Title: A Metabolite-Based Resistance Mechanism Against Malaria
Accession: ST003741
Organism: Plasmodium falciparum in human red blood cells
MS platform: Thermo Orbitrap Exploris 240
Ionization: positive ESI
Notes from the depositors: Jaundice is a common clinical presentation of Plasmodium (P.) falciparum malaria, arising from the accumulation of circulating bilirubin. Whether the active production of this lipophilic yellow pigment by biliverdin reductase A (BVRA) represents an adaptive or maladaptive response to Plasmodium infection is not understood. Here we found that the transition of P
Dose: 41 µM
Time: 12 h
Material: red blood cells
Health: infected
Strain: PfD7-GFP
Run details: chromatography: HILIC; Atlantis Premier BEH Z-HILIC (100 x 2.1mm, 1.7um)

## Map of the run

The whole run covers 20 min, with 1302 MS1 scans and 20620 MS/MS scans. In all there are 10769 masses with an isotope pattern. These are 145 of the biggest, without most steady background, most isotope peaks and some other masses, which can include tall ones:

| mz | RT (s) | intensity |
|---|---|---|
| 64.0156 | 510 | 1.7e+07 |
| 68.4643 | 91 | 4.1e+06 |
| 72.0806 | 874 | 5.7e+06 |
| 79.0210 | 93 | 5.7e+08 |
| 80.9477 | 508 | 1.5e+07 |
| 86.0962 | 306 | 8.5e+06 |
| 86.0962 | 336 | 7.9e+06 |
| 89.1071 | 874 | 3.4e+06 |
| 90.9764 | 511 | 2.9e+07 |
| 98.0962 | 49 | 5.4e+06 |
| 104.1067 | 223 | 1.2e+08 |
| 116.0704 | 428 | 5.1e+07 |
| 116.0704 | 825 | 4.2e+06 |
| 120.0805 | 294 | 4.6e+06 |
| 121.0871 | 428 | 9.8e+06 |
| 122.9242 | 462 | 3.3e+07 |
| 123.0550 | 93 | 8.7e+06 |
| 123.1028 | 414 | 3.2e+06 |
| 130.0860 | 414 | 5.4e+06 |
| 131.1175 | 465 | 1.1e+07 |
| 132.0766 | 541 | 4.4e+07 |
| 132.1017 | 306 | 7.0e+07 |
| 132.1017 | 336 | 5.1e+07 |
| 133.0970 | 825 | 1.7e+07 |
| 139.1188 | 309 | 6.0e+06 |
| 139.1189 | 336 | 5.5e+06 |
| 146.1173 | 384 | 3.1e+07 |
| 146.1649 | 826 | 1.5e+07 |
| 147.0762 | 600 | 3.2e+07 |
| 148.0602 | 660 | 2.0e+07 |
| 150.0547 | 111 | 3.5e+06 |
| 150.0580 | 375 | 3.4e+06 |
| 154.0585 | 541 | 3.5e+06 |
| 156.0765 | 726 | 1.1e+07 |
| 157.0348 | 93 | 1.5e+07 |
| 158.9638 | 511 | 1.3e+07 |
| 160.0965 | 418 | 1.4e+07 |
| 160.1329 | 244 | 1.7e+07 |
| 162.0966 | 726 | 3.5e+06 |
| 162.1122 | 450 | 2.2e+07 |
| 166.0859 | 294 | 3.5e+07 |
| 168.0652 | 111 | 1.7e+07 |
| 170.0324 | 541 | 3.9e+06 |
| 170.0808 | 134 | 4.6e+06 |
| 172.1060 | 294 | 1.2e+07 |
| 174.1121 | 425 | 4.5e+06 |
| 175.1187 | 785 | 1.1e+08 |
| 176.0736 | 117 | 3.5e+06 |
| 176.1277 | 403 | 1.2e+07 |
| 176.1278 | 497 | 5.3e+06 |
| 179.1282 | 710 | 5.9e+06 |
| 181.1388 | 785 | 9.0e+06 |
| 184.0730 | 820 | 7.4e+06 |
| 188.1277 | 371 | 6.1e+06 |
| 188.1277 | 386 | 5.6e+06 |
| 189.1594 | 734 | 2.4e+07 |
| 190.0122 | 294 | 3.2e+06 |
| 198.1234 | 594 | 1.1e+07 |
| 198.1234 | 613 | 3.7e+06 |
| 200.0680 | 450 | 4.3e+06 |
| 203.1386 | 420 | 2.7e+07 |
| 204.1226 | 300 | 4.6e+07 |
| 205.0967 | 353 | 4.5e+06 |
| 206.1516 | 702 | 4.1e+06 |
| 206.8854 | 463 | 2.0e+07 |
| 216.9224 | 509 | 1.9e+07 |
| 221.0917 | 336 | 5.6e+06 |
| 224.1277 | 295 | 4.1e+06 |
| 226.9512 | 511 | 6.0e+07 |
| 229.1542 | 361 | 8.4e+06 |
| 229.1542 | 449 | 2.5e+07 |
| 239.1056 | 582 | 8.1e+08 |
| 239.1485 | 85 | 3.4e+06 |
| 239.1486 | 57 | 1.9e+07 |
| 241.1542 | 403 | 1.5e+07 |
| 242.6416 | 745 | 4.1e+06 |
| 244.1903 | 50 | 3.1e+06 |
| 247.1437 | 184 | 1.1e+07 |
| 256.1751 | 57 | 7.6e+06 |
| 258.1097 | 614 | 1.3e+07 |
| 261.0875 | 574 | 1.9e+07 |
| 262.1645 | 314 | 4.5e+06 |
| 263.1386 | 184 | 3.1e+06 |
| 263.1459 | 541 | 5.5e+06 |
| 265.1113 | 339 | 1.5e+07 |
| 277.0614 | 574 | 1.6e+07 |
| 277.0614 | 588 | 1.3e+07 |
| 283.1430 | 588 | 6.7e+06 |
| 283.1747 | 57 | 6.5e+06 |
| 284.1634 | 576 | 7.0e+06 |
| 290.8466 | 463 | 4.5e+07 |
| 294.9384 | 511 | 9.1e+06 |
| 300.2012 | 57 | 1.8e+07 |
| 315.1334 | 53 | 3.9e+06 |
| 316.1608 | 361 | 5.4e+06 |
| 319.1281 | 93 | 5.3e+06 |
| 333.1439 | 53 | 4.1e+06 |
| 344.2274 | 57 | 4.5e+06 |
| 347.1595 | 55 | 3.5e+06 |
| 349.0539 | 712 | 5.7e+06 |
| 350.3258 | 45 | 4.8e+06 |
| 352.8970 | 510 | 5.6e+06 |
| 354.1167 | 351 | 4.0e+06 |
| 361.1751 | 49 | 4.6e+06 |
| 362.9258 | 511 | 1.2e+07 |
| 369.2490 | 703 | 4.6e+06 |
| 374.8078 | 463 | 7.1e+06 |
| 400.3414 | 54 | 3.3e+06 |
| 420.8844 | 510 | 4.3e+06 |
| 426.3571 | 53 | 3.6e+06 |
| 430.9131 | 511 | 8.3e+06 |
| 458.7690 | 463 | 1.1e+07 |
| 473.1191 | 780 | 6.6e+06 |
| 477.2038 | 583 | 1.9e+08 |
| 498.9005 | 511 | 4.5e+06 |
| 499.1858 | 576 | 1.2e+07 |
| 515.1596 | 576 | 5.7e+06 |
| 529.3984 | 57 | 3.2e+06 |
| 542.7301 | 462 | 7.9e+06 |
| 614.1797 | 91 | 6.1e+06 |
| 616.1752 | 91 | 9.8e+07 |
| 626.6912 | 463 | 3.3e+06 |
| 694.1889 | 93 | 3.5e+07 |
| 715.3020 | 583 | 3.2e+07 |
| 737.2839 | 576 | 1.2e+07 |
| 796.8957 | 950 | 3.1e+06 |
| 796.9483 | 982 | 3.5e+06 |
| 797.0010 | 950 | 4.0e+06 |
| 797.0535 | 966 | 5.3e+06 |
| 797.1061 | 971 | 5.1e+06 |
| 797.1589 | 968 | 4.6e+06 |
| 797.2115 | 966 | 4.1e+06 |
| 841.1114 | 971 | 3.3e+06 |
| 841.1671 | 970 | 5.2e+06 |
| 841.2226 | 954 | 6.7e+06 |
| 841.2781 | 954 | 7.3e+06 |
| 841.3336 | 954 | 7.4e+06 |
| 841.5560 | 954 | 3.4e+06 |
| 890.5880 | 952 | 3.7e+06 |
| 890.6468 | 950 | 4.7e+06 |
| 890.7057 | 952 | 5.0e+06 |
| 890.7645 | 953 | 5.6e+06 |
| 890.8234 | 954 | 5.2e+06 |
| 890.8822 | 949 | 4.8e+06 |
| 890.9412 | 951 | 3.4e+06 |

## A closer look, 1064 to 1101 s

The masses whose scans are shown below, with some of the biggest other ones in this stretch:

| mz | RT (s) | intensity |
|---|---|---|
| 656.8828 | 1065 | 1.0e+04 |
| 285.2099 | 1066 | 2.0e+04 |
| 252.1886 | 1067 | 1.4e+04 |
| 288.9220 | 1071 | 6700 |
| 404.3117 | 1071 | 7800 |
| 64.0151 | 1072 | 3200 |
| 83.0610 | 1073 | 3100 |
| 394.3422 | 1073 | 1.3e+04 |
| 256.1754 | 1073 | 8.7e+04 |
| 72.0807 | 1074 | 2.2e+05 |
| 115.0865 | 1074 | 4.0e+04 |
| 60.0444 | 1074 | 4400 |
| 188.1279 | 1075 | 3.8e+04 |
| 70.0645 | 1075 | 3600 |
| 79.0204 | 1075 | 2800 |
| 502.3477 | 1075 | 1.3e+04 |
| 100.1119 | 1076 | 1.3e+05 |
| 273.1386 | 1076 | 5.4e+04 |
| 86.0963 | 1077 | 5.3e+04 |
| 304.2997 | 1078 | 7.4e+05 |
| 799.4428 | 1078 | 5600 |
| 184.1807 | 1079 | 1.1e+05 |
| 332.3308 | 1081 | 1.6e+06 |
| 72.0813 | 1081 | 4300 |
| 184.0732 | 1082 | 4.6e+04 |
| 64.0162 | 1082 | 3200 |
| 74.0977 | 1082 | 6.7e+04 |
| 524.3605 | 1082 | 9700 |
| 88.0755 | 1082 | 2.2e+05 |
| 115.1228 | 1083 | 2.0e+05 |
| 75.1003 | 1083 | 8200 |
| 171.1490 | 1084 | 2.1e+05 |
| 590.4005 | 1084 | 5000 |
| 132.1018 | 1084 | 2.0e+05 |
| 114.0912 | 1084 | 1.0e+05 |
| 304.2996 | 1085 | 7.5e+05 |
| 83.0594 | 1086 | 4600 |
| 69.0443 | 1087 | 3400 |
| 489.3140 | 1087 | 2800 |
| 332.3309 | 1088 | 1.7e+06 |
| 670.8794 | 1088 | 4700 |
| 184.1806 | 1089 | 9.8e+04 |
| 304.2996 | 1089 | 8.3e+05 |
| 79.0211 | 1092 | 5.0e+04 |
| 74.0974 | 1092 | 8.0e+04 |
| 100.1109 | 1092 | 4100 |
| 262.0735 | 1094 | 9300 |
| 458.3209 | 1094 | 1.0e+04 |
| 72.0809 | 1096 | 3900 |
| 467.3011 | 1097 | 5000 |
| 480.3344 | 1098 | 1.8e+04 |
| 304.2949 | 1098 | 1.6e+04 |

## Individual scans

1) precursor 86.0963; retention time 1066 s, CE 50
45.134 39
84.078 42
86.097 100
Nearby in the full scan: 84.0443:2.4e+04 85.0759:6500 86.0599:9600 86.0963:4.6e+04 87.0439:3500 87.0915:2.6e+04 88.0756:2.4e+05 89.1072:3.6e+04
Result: The ion is C5H12N+. May be an in-source fragment.

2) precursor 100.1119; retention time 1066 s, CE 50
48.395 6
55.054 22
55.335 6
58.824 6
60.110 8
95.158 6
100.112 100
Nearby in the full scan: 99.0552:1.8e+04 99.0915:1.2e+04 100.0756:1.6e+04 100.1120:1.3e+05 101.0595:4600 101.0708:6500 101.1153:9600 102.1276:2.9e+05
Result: The ion is C6H14N+. A better scan would help confirm this.

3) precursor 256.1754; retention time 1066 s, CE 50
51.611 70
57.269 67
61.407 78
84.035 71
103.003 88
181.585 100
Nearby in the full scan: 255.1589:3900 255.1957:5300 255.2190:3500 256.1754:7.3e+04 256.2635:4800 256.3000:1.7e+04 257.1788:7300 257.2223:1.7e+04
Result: Ion formula probably C10H26NO6+. This ion alone may not settle the call. Some main peaks are unassigned, so the spectrum may be mixed.

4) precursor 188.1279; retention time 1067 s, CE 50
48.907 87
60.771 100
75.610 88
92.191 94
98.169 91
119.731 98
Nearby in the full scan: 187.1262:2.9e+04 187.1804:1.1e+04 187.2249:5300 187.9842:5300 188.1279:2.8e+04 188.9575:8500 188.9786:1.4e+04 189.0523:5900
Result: Ion formula probably C9H18NO3+. A better scan would help confirm this. Some main peaks are unassigned, so the spectrum may be mixed.

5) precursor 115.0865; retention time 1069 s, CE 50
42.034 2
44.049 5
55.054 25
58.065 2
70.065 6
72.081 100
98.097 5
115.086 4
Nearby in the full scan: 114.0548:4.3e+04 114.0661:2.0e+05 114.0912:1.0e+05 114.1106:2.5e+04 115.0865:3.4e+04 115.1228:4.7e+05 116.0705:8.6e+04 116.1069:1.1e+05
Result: Likely formula C5H10N2O ([M+H]+, ion C5H11N2O+). Confidence 0.89. The spectrum may be mixed.
Fragment ions:
- 44.049 = C2H6N+ (C3H5NO lost)
- 55.054 = C4H7+ (CH4N2O lost)
- 70.065 = C4H8N+ (CH3NO lost)
- 72.081 = C4H10N+ (HNCO lost)
- 115.086 = C5H11N2O+ precursor

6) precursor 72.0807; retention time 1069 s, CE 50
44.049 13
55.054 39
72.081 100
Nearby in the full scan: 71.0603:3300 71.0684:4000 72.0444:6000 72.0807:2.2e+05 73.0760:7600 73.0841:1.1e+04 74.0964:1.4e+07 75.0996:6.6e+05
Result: Likely formula C4H9N ([M+H]+, ion C4H10N+). Confidence 0.88.
Fragment ions:
- 44.049 = C2H6N+ (C2H4 lost)
- 55.054 = C4H7+ (NH3 lost)
- 72.081 = C4H10N+ precursor
Candidates, with the chance of each:
- Pyrrolidine, C1CCNC1 as [M+H]+ (22%)
- 1-aminobutan-2-ol, CCC(O)CN as [M+H-H2O]+ (3%)
- other (75%)

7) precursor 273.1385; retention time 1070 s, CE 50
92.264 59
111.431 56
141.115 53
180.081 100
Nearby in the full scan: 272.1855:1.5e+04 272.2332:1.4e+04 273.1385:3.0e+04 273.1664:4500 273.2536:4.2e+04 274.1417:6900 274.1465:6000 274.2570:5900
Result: The ion is C19H17N2+. A better scan would help confirm this. Some main peaks are unassigned, so the spectrum may be mixed. The spectrum may be mixed.

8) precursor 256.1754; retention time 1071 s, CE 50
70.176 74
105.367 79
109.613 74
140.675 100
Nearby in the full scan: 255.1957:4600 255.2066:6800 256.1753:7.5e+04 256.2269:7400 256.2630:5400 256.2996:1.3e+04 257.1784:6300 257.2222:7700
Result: Ion formula probably C10H26NO6+. This ion alone may not settle the call. Some main peaks are unassigned, so the spectrum may be mixed.

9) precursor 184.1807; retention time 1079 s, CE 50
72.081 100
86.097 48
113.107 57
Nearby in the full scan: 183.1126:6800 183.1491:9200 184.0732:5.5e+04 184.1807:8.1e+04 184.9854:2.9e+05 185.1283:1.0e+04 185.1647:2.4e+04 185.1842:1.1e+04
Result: The ion is C10H22N3+. Confidence 0.99.
Fragment ions:
- 72.081 = C4H10N+
- 86.097 = C5H12N+ (C5H10N2 lost)
- 113.107 = C6H13N2+ (C4H9N lost)

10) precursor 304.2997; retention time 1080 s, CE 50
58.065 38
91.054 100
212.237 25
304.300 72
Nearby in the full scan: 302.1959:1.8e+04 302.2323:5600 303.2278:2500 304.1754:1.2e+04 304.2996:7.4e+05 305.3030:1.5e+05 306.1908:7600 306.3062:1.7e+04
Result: Benzododecinium, CCCCCCCCCCCC[N+](C)(C)Cc1ccccc1 or a close isomer (C21H38N, [M]+). Confidence 0.97. Likely class: Benzene and substituted derivatives.
Fragment ions:
- 58.065 = C3H8N+
- 91.054 = C7H7+
- 212.237 = C14H30N+ (C7H8 lost)
- 304.300 = C21H38N+ precursor

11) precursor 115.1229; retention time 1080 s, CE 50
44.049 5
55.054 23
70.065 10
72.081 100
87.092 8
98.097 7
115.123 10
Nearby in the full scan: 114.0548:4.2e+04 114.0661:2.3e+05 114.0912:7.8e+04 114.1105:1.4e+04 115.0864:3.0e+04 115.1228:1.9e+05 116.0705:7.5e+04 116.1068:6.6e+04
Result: Likely formula C6H14N2 ([M+H]+, ion C6H15N2+). Confidence 0.74.
Fragment ions:
- 44.049 = C2H6N+ (C4H9N lost)
- 55.054 = C4H7+ (C2H8N2 lost)
- 70.065 = C4H8N+ (C2H7N lost)
- 72.081 = C4H10N+ (C2H5N lost)
- 87.092 = C4H11N2+ (C2H4 lost)
- 98.097 = C6H12N+ (NH3 lost)
- 115.123 = C6H15N2+ precursor
Candidates for C6H14N2 [M+H]+, with the chance of each:
- 2,4,5-trimethylimidazolidine, CC1NC(C)C(C)N1 (5%)
- 2-methyl-1,3-diazepane, CC1NCCCCN1 (4%)
- N'-ethenylbutane-1,4-diamine, C=CNCCCCN (4%)
- 2-(aziridin-1-yl)-2-methylpropan-1-amine, CC(C)(CN)N1CC1 (3%)
- other (84%)

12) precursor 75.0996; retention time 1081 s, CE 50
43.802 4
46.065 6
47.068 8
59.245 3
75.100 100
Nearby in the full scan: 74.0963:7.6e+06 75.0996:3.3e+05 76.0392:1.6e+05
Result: The ion is C4H12N+. The selected precursor is its M+1 isotope peak.

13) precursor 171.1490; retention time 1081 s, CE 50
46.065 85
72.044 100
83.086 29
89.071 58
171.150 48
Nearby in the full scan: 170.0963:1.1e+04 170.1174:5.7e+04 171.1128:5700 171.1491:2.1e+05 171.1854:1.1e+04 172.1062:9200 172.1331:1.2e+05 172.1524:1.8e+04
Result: [M+H]+ of C9H18N2O: 3-Cyclohexyl-1,1-dimethylurea, CN(C)C(=O)NC1CCCCC1. Confidence 0.92. Likely class: Organic carbonic acids and derivatives.
Fragment ions:
- 46.065 = C2H8N+
- 72.044 = C3H6NO+ (C6H13N lost)
- 83.086 = C6H11+ (*C1CCCCC1)
- 89.071 = C3H9N2O+ (C6H10 lost)
- 171.150 = C9H19N2O+ precursor
Candidates for C9H18N2O [M+H]+, with the chance of each:
- 3-Cyclohexyl-1,1-dimethylurea, CN(C)C(=O)NC1CCCCC1 (92%)
- other (8%)

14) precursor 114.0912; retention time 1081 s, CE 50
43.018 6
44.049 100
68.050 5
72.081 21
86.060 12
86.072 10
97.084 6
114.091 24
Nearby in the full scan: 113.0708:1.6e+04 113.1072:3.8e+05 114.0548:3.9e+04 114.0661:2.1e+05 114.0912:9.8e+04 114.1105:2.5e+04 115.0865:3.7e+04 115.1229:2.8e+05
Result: The ion is C6H12NO+. Confidence 0.97.
Fragment ions:
- 43.018 = C2H3O+ (C4H9N lost)
- 44.049 = C2H6N+ (C4H6O lost)
- 68.050 = C4H6N+ (C2H6O lost)
- 72.081 = C4H10N+ (C2H2O lost)
- 86.060 = C4H8NO+ (C2H4 lost)
- 114.091 = C6H12NO+ precursor

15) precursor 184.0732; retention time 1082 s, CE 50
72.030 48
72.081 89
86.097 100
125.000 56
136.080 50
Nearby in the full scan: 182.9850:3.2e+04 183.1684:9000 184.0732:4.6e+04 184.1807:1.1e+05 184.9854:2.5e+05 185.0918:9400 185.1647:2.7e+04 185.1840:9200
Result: The ion is C5H15NO4P+. Confidence 1.00. Likely class: Organic phosphoric acids and derivatives.
Fragment ions:
- 72.081 = C4H10N+
- 86.097 = C5H12N+ (H3PO4 lost)
- 125.000 = C2H6O4P+ (C3H9N lost)

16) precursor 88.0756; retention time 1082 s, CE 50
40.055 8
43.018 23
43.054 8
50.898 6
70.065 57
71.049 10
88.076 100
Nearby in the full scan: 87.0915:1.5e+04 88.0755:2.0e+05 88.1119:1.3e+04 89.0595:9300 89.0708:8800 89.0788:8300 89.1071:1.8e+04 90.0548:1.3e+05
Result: The ion is C4H10NO+. Confidence 1.00.
Fragment ions:
- 43.018 = C2H3O+ (C2H7N lost)
- 43.054 = C3H7+ (CH3NO lost)
- 70.065 = C4H8N+ (H2O lost)
- 71.049 = C4H7O+ (NH3 lost)
- 88.076 = C4H10NO+ precursor

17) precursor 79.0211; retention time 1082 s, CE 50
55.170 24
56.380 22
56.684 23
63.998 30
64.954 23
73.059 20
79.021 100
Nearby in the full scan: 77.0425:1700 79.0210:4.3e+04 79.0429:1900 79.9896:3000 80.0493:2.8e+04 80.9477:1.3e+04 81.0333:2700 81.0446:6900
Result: Likely formula C2H6OS ([M+H]+, ion C2H7OS+).

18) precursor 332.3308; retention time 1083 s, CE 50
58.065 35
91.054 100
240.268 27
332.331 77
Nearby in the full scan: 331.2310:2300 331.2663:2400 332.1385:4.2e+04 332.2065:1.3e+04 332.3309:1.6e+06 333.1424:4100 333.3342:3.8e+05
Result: Benzyl-dimethyl-tetradecylammonium, CCCCCCCCCCCCCC[N+](C)(C)Cc1ccccc1 or a close isomer (C23H42N, [M]+). Confidence 0.97. Likely class: Benzene and substituted derivatives.
Fragment ions:
- 58.065 = C3H8N+
- 91.054 = C7H7+
- 240.268 = C16H34N+ (C7H8 lost)
- 332.331 = C23H42N+ precursor

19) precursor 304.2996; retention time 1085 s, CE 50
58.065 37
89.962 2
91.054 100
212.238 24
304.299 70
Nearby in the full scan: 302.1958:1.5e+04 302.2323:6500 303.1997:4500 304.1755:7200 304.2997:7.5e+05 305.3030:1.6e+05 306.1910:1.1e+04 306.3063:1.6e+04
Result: Benzododecinium, CCCCCCCCCCCC[N+](C)(C)Cc1ccccc1 or a close isomer (C21H38N, [M]+). Confidence 0.97. Likely class: Benzene and substituted derivatives.
Fragment ions:
- 58.065 = C3H8N+
- 91.054 = C7H7+
- 212.238 = C14H30N+ (C7H8 lost)
- 304.299 = C21H38N+ precursor

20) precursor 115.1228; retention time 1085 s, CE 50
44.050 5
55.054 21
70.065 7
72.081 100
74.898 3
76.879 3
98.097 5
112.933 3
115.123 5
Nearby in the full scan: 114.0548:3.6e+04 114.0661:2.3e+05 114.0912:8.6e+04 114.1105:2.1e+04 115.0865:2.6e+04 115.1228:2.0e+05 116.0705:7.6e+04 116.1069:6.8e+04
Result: Likely formula C6H14N2 ([M+H]+, ion C6H15N2+). Confidence 0.74.
Fragment ions:
- 44.050 = C2H6N+ (C4H9N lost)
- 55.054 = C4H7+ (C2H8N2 lost)
- 70.065 = C4H8N+ (C2H7N lost)
- 72.081 = C4H10N+ (C2H5N lost)
- 98.097 = C6H12N+ (NH3 lost)
- 115.123 = C6H15N2+ precursor
Candidates for C6H14N2 [M+H]+, with the chance of each:
- 2,4,5-trimethylimidazolidine, CC1NC(C)C(C)N1 (5%)
- 2-methyl-1,3-diazepane, CC1NCCCCN1 (4%)
- N'-ethenylbutane-1,4-diamine, C=CNCCCCN (4%)
- 2-(aziridin-1-yl)-2-methylpropan-1-amine, CC(C)(CN)N1CC1 (3%)
- other (84%)

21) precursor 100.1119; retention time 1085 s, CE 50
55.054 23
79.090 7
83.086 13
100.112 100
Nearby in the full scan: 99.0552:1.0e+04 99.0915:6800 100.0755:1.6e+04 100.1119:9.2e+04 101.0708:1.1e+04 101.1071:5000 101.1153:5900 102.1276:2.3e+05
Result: The ion is C6H14N+. Confidence 1.00.
Fragment ions:
- 55.054 = C4H7+ (C2H7N lost)
- 83.086 = C6H11+ (NH3 lost)
- 100.112 = C6H14N+ precursor

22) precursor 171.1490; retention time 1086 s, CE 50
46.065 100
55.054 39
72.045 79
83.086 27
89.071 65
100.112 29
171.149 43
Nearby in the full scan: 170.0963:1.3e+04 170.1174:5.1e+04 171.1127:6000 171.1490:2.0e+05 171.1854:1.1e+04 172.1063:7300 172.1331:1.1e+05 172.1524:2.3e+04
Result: [M+H]+ of C9H18N2O: 3-Cyclohexyl-1,1-dimethylurea, CN(C)C(=O)NC1CCCCC1. Confidence 0.92.
Fragment ions:
- 46.065 = C2H8N+
- 55.054 = C4H7+
- 72.045 = C3H6NO+ (C6H13N lost)
- 83.086 = C6H11+ (*C1CCCCC1)
- 89.071 = C3H9N2O+ (C6H10 lost)
- 100.112 = C6H14N+ (*NC1CCCCC1)
- 171.149 = C9H19N2O+ precursor
Candidates for C9H18N2O [M+H]+, with the chance of each:
- 3-Cyclohexyl-1,1-dimethylurea, CN(C)C(=O)NC1CCCCC1 (92%)
- other (8%)

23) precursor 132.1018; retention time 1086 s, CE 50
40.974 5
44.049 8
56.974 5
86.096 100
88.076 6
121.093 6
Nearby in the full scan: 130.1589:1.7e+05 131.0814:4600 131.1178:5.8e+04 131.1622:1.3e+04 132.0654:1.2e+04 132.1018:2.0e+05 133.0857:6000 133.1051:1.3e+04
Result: Likely formula C6H13NO2 ([M+H]+, ion C6H14NO2+). Confidence 0.97.
Fragment ions:
- 44.049 = C2H6N+ (C4H8O2 lost)
- 86.096 = C5H12N+ (CH2O2 lost)
- 88.076 = C4H10NO+ (C2H4O lost)
Candidates for C6H13NO2 [M+H]+, with the chance of each:
- Norleucine, CCCCC(N)C(=O)O (18%)
- Leucine, CC(C)CC(N)C(=O)O (3%)
- other (79%)

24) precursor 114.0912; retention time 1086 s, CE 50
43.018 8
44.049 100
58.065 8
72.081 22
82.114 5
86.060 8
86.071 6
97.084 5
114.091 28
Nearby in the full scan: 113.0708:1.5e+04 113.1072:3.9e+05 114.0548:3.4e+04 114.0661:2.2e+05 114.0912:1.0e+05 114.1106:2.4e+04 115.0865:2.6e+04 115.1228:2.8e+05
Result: The ion is C6H12NO+. Confidence 0.97.
Fragment ions:
- 43.018 = C2H3O+ (C4H9N lost)
- 44.049 = C2H6N+ (C4H6O lost)
- 58.065 = C3H8N+ (C3H4O lost)
- 72.081 = C4H10N+ (C2H2O lost)
- 86.060 = C4H8NO+ (C2H4 lost)
- 114.091 = C6H12NO+ precursor

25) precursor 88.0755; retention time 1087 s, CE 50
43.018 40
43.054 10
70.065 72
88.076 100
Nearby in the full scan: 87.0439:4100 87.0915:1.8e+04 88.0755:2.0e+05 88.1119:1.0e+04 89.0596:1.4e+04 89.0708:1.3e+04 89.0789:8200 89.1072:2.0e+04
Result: Likely formula C4H9NO ([M+H]+, ion C4H10NO+). Confidence 0.93.
Fragment ions:
- 43.018 = C2H3O+ (C2H7N lost)
- 43.054 = C3H7+ (CH3NO lost)
- 70.065 = C4H8N+ (H2O lost)
- 88.076 = C4H10NO+ precursor

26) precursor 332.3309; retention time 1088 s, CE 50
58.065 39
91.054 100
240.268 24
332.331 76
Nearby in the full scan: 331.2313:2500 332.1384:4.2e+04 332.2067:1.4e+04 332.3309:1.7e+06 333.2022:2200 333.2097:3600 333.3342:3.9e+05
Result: The ion is C23H42N+. Confidence 1.00. Likely class: Benzene and substituted derivatives.
Fragment ions:
- 58.065 = C3H8N+
- 91.054 = C7H7+
- 240.268 = C16H34N+ (C7H8 lost)
- 332.331 = C23H42N+ precursor

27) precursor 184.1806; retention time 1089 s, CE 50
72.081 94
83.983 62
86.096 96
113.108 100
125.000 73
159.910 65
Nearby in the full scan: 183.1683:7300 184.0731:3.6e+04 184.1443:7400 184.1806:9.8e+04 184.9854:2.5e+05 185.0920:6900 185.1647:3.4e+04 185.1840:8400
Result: The ion is C10H22N3+. Confidence 0.99.
Fragment ions:
- 72.081 = C4H10N+
- 86.096 = C5H12N+ (C5H10N2 lost)
- 113.108 = C6H13N2+ (C4H9N lost)

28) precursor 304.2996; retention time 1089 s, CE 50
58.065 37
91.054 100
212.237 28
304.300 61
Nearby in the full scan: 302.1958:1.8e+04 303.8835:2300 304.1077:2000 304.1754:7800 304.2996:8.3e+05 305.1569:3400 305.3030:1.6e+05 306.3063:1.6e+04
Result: Benzododecinium, CCCCCCCCCCCC[N+](C)(C)Cc1ccccc1 or a close isomer (C21H38N, [M]+). Confidence 0.97. Likely class: Benzene and substituted derivatives.
Fragment ions:
- 58.065 = C3H8N+
- 91.054 = C7H7+
- 212.237 = C14H30N+ (C7H8 lost)
- 304.300 = C21H38N+ precursor

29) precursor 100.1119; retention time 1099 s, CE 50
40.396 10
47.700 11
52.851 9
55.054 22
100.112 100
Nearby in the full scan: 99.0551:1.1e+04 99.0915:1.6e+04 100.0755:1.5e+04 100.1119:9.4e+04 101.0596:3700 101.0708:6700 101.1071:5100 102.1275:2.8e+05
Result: The ion is C6H14N+. A better scan would help confirm this.

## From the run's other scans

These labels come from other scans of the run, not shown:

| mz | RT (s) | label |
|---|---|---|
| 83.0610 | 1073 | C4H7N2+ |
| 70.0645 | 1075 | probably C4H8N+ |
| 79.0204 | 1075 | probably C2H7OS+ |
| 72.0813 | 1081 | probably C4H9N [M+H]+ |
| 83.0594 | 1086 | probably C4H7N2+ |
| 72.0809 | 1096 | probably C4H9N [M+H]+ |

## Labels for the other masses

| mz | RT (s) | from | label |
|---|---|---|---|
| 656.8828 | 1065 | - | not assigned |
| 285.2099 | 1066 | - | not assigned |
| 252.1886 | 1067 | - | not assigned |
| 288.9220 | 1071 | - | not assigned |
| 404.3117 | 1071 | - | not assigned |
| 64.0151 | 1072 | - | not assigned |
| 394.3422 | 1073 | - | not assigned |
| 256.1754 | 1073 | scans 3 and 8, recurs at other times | tentatively C10H26NO6+ (the spectrum may be mixed) (perhaps background, or a peak's tail) |
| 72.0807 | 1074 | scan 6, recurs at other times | probably C4H9N [M+H]+ (perhaps background, or a peak's tail) |
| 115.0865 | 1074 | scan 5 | probably C5H10N2O [M+H]+ (the spectrum may be mixed) |
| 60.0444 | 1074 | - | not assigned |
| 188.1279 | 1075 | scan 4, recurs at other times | tentatively C9H18NO3+ (the spectrum may be mixed) (perhaps background, or a peak's tail) |
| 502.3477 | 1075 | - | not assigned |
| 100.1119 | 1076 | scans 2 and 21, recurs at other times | probably C6H14N+ (perhaps background, or a peak's tail) |
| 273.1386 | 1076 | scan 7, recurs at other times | probably C19H17N2+ (the spectrum may be mixed) (perhaps background, or a peak's tail) |
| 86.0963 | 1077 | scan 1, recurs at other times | probably C5H12N+ (perhaps background, or a peak's tail) |
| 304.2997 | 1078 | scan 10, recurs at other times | Benzododecinium or an isomer, C21H38N [M]+, usually a lab contaminant (perhaps background, or a peak's tail) |
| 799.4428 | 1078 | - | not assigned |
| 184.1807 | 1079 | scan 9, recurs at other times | C10H22N3+ (perhaps background, or a peak's tail) |
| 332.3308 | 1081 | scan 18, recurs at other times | Benzyl-dimethyl-tetradecylammonium or an isomer, C23H42N [M]+, usually a lab contaminant (perhaps background, or a peak's tail) |
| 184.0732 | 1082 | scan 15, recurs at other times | C5H15NO4P+ (perhaps background, or a peak's tail) |
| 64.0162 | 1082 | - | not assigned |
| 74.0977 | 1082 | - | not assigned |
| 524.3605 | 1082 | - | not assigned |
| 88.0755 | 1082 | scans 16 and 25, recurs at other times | probably C4H9NO [M+H]+ (perhaps background, or a peak's tail) |
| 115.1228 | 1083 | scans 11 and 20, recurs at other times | probably C6H14N2 [M+H]+ (perhaps background, or a peak's tail) |
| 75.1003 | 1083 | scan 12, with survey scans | probably an isotope peak of 74.0977 |
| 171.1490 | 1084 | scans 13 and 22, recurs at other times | 3-Cyclohexyl-1,1-dimethylurea, C9H18N2O [M+H]+ (perhaps background, or a peak's tail) |
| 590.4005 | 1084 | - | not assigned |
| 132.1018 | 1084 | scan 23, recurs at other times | probably C6H13NO2 [M+H]+ (perhaps background, or a peak's tail) |
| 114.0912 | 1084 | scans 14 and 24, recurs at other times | C6H12NO+ (perhaps background, or a peak's tail) |
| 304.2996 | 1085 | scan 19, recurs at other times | Benzododecinium or an isomer, C21H38N [M]+, usually a lab contaminant (perhaps background, or a peak's tail) |
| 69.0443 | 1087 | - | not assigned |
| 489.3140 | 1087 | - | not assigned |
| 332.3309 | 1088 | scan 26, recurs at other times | C23H42N+ (perhaps background, or a peak's tail) |
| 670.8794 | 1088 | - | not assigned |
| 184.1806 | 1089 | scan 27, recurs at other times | C10H22N3+ (perhaps background, or a peak's tail) |
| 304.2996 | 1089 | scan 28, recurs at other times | Benzododecinium or an isomer, C21H38N [M]+, usually a lab contaminant (perhaps background, or a peak's tail) |
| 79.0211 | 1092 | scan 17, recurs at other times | probably C2H6OS [M+H]+ (perhaps background, or a peak's tail) |
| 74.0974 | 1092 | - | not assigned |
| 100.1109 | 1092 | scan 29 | probably C6H14N+ |
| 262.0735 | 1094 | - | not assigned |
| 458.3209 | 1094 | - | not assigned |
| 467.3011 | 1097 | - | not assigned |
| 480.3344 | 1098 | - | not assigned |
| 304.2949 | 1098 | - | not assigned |